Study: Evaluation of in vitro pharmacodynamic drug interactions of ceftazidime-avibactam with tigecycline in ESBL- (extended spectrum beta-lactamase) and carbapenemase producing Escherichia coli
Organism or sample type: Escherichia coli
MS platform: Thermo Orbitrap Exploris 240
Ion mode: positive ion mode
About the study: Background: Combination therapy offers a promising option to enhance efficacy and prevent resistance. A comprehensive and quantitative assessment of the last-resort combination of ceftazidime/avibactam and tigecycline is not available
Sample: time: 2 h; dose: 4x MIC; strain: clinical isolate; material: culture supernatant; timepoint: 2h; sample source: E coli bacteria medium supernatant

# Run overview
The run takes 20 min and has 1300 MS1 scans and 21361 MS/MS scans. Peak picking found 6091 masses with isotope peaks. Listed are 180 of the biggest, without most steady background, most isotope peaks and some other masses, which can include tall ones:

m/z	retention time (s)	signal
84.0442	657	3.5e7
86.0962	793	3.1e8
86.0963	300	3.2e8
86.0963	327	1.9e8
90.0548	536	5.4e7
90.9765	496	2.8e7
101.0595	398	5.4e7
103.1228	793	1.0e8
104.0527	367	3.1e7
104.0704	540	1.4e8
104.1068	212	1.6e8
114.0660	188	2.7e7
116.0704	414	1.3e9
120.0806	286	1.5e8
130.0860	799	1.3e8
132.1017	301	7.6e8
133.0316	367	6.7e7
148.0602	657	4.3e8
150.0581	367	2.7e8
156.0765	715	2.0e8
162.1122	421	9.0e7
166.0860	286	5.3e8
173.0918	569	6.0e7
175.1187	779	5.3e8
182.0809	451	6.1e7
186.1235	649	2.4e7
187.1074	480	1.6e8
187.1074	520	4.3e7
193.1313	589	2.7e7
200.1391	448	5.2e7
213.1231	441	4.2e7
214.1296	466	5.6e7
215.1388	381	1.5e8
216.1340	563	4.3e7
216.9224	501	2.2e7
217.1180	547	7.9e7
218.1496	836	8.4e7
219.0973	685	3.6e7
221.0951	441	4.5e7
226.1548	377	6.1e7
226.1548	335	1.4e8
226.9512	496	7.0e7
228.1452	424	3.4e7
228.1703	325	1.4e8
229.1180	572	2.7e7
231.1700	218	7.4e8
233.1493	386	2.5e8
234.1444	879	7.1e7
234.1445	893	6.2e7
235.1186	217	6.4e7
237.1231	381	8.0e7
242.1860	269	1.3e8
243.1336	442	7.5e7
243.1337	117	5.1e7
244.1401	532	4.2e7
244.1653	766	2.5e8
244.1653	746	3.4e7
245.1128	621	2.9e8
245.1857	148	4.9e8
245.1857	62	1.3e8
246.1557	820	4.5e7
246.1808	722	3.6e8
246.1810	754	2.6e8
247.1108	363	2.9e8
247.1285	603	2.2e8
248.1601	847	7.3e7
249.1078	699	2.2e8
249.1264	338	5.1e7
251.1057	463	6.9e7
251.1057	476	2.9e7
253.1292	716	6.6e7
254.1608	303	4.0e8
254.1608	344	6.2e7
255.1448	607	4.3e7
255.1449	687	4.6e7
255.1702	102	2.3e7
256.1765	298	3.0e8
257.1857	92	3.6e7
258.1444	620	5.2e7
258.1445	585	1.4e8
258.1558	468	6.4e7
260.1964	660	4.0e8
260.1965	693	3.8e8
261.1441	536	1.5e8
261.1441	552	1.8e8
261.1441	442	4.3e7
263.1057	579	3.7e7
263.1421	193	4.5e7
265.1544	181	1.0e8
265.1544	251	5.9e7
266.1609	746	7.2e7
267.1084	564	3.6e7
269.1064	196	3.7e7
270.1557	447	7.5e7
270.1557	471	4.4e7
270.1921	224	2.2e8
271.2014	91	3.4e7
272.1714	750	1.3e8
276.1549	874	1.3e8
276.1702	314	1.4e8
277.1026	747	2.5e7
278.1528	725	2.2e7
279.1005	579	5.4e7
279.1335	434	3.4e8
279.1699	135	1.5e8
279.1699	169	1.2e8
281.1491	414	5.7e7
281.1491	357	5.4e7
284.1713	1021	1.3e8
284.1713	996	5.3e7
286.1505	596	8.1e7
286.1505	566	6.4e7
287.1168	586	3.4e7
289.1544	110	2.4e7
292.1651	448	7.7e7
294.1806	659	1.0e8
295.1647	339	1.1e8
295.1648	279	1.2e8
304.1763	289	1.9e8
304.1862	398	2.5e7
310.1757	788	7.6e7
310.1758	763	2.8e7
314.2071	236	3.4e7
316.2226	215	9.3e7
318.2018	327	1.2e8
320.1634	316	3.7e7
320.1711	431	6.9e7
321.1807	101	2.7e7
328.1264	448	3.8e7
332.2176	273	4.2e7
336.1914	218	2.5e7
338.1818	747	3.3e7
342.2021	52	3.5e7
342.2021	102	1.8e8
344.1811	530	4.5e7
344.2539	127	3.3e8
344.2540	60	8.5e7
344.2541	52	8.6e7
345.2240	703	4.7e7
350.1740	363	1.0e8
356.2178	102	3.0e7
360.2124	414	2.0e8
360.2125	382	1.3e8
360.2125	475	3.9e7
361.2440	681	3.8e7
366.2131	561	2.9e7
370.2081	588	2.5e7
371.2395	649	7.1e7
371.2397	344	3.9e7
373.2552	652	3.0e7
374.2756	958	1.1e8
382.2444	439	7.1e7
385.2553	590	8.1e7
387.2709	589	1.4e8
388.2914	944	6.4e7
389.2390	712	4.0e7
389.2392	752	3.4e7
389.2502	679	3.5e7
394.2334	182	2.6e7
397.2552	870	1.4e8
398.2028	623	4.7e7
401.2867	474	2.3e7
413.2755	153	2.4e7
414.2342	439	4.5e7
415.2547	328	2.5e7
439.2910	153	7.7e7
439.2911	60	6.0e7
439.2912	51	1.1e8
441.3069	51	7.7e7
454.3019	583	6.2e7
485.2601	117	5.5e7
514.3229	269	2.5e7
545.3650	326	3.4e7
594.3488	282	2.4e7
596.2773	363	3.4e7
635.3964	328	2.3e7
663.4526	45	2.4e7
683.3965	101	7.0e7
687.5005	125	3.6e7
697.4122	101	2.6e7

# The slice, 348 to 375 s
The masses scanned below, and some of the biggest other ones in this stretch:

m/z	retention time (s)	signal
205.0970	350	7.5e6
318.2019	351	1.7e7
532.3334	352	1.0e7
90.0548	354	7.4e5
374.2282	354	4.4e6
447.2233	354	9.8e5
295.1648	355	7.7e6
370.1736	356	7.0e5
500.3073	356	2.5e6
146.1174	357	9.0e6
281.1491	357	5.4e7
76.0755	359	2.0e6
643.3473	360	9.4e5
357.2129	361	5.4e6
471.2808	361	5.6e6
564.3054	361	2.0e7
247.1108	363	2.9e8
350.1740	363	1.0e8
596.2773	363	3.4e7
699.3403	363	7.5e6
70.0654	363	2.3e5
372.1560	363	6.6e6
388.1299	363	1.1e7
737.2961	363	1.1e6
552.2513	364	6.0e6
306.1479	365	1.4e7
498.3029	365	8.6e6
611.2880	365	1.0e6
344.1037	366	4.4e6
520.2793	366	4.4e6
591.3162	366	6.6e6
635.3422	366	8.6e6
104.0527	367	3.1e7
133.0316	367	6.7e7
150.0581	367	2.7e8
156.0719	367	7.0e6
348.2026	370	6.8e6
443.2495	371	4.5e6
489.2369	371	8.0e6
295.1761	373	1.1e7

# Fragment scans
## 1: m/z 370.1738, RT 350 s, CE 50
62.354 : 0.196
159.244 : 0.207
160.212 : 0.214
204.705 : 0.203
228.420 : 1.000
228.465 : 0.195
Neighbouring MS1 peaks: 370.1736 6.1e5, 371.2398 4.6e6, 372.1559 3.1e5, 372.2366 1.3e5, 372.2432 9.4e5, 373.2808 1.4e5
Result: The ion is C15H29KN3O5+. This ion alone may not settle the call. Much of the strong signal is not assigned to this ion.

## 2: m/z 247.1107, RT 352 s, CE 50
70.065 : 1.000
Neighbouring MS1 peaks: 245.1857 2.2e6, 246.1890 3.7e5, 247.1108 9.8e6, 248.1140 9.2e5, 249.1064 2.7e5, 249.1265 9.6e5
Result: Tentatively Prolyl-Methionine, CSCCC(NC(=O)C1CCCN1)C(=O)O or a related isomer (C10H18N2O3S, [M+H]+). Estimated probability 0.59. Likely class: Carboxylic acids and derivatives.
Assigned peaks:
70.065 C4H8N+

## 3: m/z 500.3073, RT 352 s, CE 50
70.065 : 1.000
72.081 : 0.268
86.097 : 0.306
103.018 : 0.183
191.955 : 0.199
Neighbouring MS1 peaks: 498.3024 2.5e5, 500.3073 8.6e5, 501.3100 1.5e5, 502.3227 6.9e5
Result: Ion formula probably C23H42N5O7+. Estimated probability 0.56.
Assigned peaks:
86.097 C5H12N+
72.081 C4H10N+
70.065 C4H8N+
Structure candidates for C23H41N5O7 [M+H]+, most likely first:
CC(C)C(NC(=O)C(N)C(C)O)C(=O)N1CCCC1C(=O)N(C)CC(=O)N(C)C(C(=O)O)C(C)C 0.28
not listed 0.72

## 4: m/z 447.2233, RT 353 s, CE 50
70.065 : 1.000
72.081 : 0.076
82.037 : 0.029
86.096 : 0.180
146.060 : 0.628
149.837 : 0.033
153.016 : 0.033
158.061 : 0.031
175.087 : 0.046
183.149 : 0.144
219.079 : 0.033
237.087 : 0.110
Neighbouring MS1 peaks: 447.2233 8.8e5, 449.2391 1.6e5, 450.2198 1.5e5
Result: Ion formula probably C22H31N4O6+. The call may need more than this one scan. Estimated probability 0.72.
Assigned peaks:
237.087 C11H13N2O4+
183.149 C10H19N2O+
146.060 C9H8NO+
86.096 C5H12N+
72.081 C4H10N+
70.065 C4H8N+
Structure candidates for C22H30N4O6 [M+H]+, most likely first:
CC(NC(=O)C1CCCN1)C(=O)NC(Cc1ccc(O)cc1)C(=O)N1CCCC1C(=O)O (in silico) 0.05
CC(N)C(=O)N1CCCC1C(=O)NC(Cc1ccc(O)cc1)C(=O)N1CCCC1C(=O)O (in silico) 0.05
not listed 0.90

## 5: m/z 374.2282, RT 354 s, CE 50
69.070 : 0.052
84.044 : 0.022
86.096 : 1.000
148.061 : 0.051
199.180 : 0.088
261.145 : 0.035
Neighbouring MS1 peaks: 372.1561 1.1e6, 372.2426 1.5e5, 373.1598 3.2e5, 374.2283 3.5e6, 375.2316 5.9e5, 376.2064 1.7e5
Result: Tentatively Ile-Ile-Glu, CCC(C)C(N)C(=O)NC(C(=O)NC(CCC(=O)O)C(=O)O)C(C)CC or a related isomer (C17H31N3O6, [M+H]+). Estimated probability 0.51.
Assigned peaks:
199.180 C11H23N2O+
148.061 C5H10NO4+
86.096 C5H12N+
69.070 C5H9+
Structure candidates for C17H31N3O6 [M+H]+, most likely first:
Ile-Ile-Glu, CCC(C)C(N)C(=O)NC(C(=O)NC(CCC(=O)O)C(=O)O)C(C)CC 0.16
Leu-Leu-Glu, CC(C)CC(N)C(=O)NC(CC(C)C)C(=O)NC(CCC(=O)O)C(=O)O 0.10
Ile-Leu-Glu, CCC(C)C(N)C(=O)NC(CC(C)C)C(=O)NC(CCC(=O)O)C(=O)O 0.07
Leu-Ile-Glu, CCC(C)C(NC(=O)C(N)CC(C)C)C(=O)NC(CCC(=O)O)C(=O)O 0.05
not listed 0.62

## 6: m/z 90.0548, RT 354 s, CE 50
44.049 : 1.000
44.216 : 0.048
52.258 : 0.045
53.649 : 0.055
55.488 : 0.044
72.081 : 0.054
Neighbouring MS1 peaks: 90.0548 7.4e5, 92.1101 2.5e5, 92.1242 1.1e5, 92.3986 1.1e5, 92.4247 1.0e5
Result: The ion is C3H8NO2+. Estimated probability 1.00. Likely class: Carboxylic acids and derivatives. May be an in-source fragment.
Assigned peaks:
44.049 C2H6N+

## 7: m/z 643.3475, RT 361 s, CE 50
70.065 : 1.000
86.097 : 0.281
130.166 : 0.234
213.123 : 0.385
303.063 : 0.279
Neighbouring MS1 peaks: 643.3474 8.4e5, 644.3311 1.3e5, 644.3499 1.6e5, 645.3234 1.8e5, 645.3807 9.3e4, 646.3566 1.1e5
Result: By mass alone: 86.097 C5H12N+, 70.065 C4H8N+. Candidate ion formulas, none certain: C28H57N2O10P2+ 0.08. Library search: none.

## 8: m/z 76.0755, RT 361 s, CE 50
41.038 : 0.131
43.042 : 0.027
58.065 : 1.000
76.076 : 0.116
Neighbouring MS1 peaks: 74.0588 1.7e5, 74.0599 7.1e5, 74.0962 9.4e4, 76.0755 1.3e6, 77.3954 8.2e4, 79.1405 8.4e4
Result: Likely 1-Amino-2-propanol, CC(O)CN (C3H9NO, [M+H]+). Estimated probability 0.71. Likely class: Organonitrogen compounds.
Assigned peaks:
76.076 precursor
58.065 C3H8N+
41.038 C3H5+
Structure candidates for C3H9NO [M+H]+, most likely first:
1-Amino-2-propanol, CC(O)CN 0.71
Alaninol, CC(N)CO 0.03
not listed 0.26

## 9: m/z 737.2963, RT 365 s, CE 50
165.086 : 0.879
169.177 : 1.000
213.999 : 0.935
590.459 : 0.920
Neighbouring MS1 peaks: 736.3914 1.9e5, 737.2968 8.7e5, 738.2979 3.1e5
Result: Ion formula probably C28H54KN6O10S2+. This ion alone may not settle the call. Much of the strong signal is not assigned to this ion.

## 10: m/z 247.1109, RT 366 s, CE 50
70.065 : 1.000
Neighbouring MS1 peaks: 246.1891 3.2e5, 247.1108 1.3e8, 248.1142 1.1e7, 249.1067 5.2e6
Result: Tentatively Methionylproline, CSCCC(N)C(=O)N1CCCC1C(=O)O or a related isomer (C10H18N2O3S, [M+H]+). Estimated probability 0.68. Likely class: Carboxylic acids and derivatives. A better scan would help confirm this.
Assigned peaks:
70.065 C4H8N+

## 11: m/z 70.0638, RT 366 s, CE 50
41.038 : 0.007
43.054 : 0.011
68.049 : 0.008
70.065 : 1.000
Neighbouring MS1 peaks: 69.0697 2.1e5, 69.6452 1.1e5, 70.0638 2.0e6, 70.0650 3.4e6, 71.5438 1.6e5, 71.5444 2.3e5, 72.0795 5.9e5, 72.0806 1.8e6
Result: This mass peaks at the same time as that of scan 2, whose fragments include this mass, so it may be a piece formed before the scan. Going by this scan only: Ion formula probably C4H8N+. Estimated probability 0.88.
Assigned peaks:
70.065 precursor
43.054 C3H7+
41.038 C3H5+

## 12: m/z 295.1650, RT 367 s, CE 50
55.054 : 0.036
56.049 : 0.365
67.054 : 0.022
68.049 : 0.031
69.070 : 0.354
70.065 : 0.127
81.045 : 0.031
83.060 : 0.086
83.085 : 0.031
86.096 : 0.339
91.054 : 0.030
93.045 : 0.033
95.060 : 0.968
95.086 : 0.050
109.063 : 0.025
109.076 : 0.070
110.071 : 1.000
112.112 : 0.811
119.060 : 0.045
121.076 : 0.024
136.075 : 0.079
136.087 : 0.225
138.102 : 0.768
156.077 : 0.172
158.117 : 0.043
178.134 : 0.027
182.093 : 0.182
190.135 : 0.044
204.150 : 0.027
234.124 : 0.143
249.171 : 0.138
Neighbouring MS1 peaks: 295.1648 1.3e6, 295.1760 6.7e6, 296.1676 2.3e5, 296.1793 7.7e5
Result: The ion is C15H23N2O4+. Estimated probability 0.96. The spectrum may be mixed.
Assigned peaks:
182.093 C10H14O3+•
158.117 C8H16NO2+
136.087 C9H12O+•
136.075 C8H10NO+
119.060 C7H7N2+
112.112 C7H14N+
109.076 C6H9N2+
95.086 C7H11+
95.060 C5H7N2+
86.096 C5H12N+
83.060 C4H7N2+
70.065 C4H8N+
69.070 C5H9+
56.049 C3H6N+

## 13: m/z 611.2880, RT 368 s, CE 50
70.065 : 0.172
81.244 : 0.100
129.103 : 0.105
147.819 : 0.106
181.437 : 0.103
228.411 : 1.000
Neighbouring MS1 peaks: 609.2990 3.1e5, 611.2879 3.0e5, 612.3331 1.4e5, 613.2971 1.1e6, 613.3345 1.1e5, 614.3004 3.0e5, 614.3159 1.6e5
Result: Ion formula probably C24H47N6O8S2+. This ion alone may not settle the call. Much of the strong signal is not assigned to this ion.

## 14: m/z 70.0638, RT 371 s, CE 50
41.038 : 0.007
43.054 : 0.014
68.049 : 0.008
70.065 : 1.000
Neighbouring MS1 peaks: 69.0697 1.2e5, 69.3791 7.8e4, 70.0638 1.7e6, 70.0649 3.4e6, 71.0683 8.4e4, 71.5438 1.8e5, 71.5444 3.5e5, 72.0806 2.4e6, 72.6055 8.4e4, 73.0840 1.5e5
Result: This mass peaks at the same time as that of scan 2, which has this ion among its fragments, so it may be a piece formed before the scan. From this scan alone: Ion formula probably C4H8N+. Estimated probability 0.88.
Assigned peaks:
70.065 precursor
43.054 C3H7+
41.038 C3H5+

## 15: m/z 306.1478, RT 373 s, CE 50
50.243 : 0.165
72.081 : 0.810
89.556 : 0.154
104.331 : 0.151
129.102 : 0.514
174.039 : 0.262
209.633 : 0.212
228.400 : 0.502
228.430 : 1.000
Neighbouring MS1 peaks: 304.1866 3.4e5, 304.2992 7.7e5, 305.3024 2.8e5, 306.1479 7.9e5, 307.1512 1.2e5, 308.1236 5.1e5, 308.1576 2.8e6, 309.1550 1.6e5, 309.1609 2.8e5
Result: Ion formula probably C12H24N3O4S+. Much of the strong signal is not assigned to this ion.

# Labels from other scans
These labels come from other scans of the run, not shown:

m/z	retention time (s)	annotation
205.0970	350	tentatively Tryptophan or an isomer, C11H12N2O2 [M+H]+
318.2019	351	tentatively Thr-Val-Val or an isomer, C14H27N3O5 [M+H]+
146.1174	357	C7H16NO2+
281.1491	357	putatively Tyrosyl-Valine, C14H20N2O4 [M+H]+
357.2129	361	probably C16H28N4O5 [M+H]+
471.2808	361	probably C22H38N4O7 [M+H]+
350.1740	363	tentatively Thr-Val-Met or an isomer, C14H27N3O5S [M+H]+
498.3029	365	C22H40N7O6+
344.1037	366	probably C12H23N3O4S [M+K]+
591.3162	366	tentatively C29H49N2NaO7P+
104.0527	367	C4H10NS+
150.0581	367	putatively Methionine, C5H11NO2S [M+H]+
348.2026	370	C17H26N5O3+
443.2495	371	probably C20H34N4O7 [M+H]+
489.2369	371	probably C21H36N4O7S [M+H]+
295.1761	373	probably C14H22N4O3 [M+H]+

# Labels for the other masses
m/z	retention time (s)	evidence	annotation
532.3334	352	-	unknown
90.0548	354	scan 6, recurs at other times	C3H8NO2+ (perhaps background, or a peak's tail)
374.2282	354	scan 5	tentatively Ile-Ile-Glu or an isomer, C17H31N3O6 [M+H]+
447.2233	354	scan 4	tentatively C22H31N4O6+
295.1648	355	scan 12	C15H23N2O4+ (the spectrum may be mixed)
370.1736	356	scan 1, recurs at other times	probably C15H29KN3O5+ (the spectrum may be mixed) (perhaps background, or a peak's tail)
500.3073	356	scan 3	tentatively C23H42N5O7+
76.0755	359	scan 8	likely 1-Amino-2-propanol, C3H9NO [M+H]+
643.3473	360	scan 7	unknown
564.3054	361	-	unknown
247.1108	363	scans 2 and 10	tentatively Prolyl-Methionine or an isomer, C10H18N2O3S [M+H]+
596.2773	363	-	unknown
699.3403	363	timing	probably [2M+H]+ of the molecule that gives 350.1740 (tentatively Thr-Val-Met or an isomer)
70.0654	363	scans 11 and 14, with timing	C4H8N+, probably an in-source fragment of the molecule that gives 247.1108 (tentatively Prolyl-Methionine or an isomer)
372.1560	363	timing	probably [M+Na]+ of the molecule that gives 350.1740 (tentatively Thr-Val-Met or an isomer)
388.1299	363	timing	probably [M+K]+ of the molecule that gives 350.1740 (tentatively Thr-Val-Met or an isomer)
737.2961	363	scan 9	tentatively C28H54KN6O10S2+ (the spectrum may be mixed)
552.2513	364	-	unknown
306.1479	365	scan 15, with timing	probably [M+H]+ of the molecule that gives 344.1037 (C12H23N3O4S)
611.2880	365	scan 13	tentatively C24H47N6O8S2+ (the spectrum may be mixed)
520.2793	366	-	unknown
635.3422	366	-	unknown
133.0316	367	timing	probably [M+H-NH3]+ of the molecule that gives 150.0581 (putatively Methionine)
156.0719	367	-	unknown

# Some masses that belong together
- At 363 s, 2 masses probably come from one molecule, tentatively Prolyl-Methionine or an isomer (C10H18N2O3S): 247.1108 [M+H]+ and 70.0654 fragment.
- At 363 s, 4 masses probably come from one molecule, tentatively Thr-Val-Met or an isomer (C14H27N3O5S): 350.1740 [M+H]+, 372.1560 [M+Na]+, 388.1299 [M+K]+ and 699.3403 [2M+H]+.
- At 366 s, 2 masses probably come from one molecule, C12H23N3O4S: 344.1037 [M+K]+ and 306.1479 [M+H]+.
- At 367 s, 2 masses probably come from one molecule, putatively Methionine (C5H11NO2S): 150.0581 [M+H]+ and 133.0316 [M+H-NH3]+.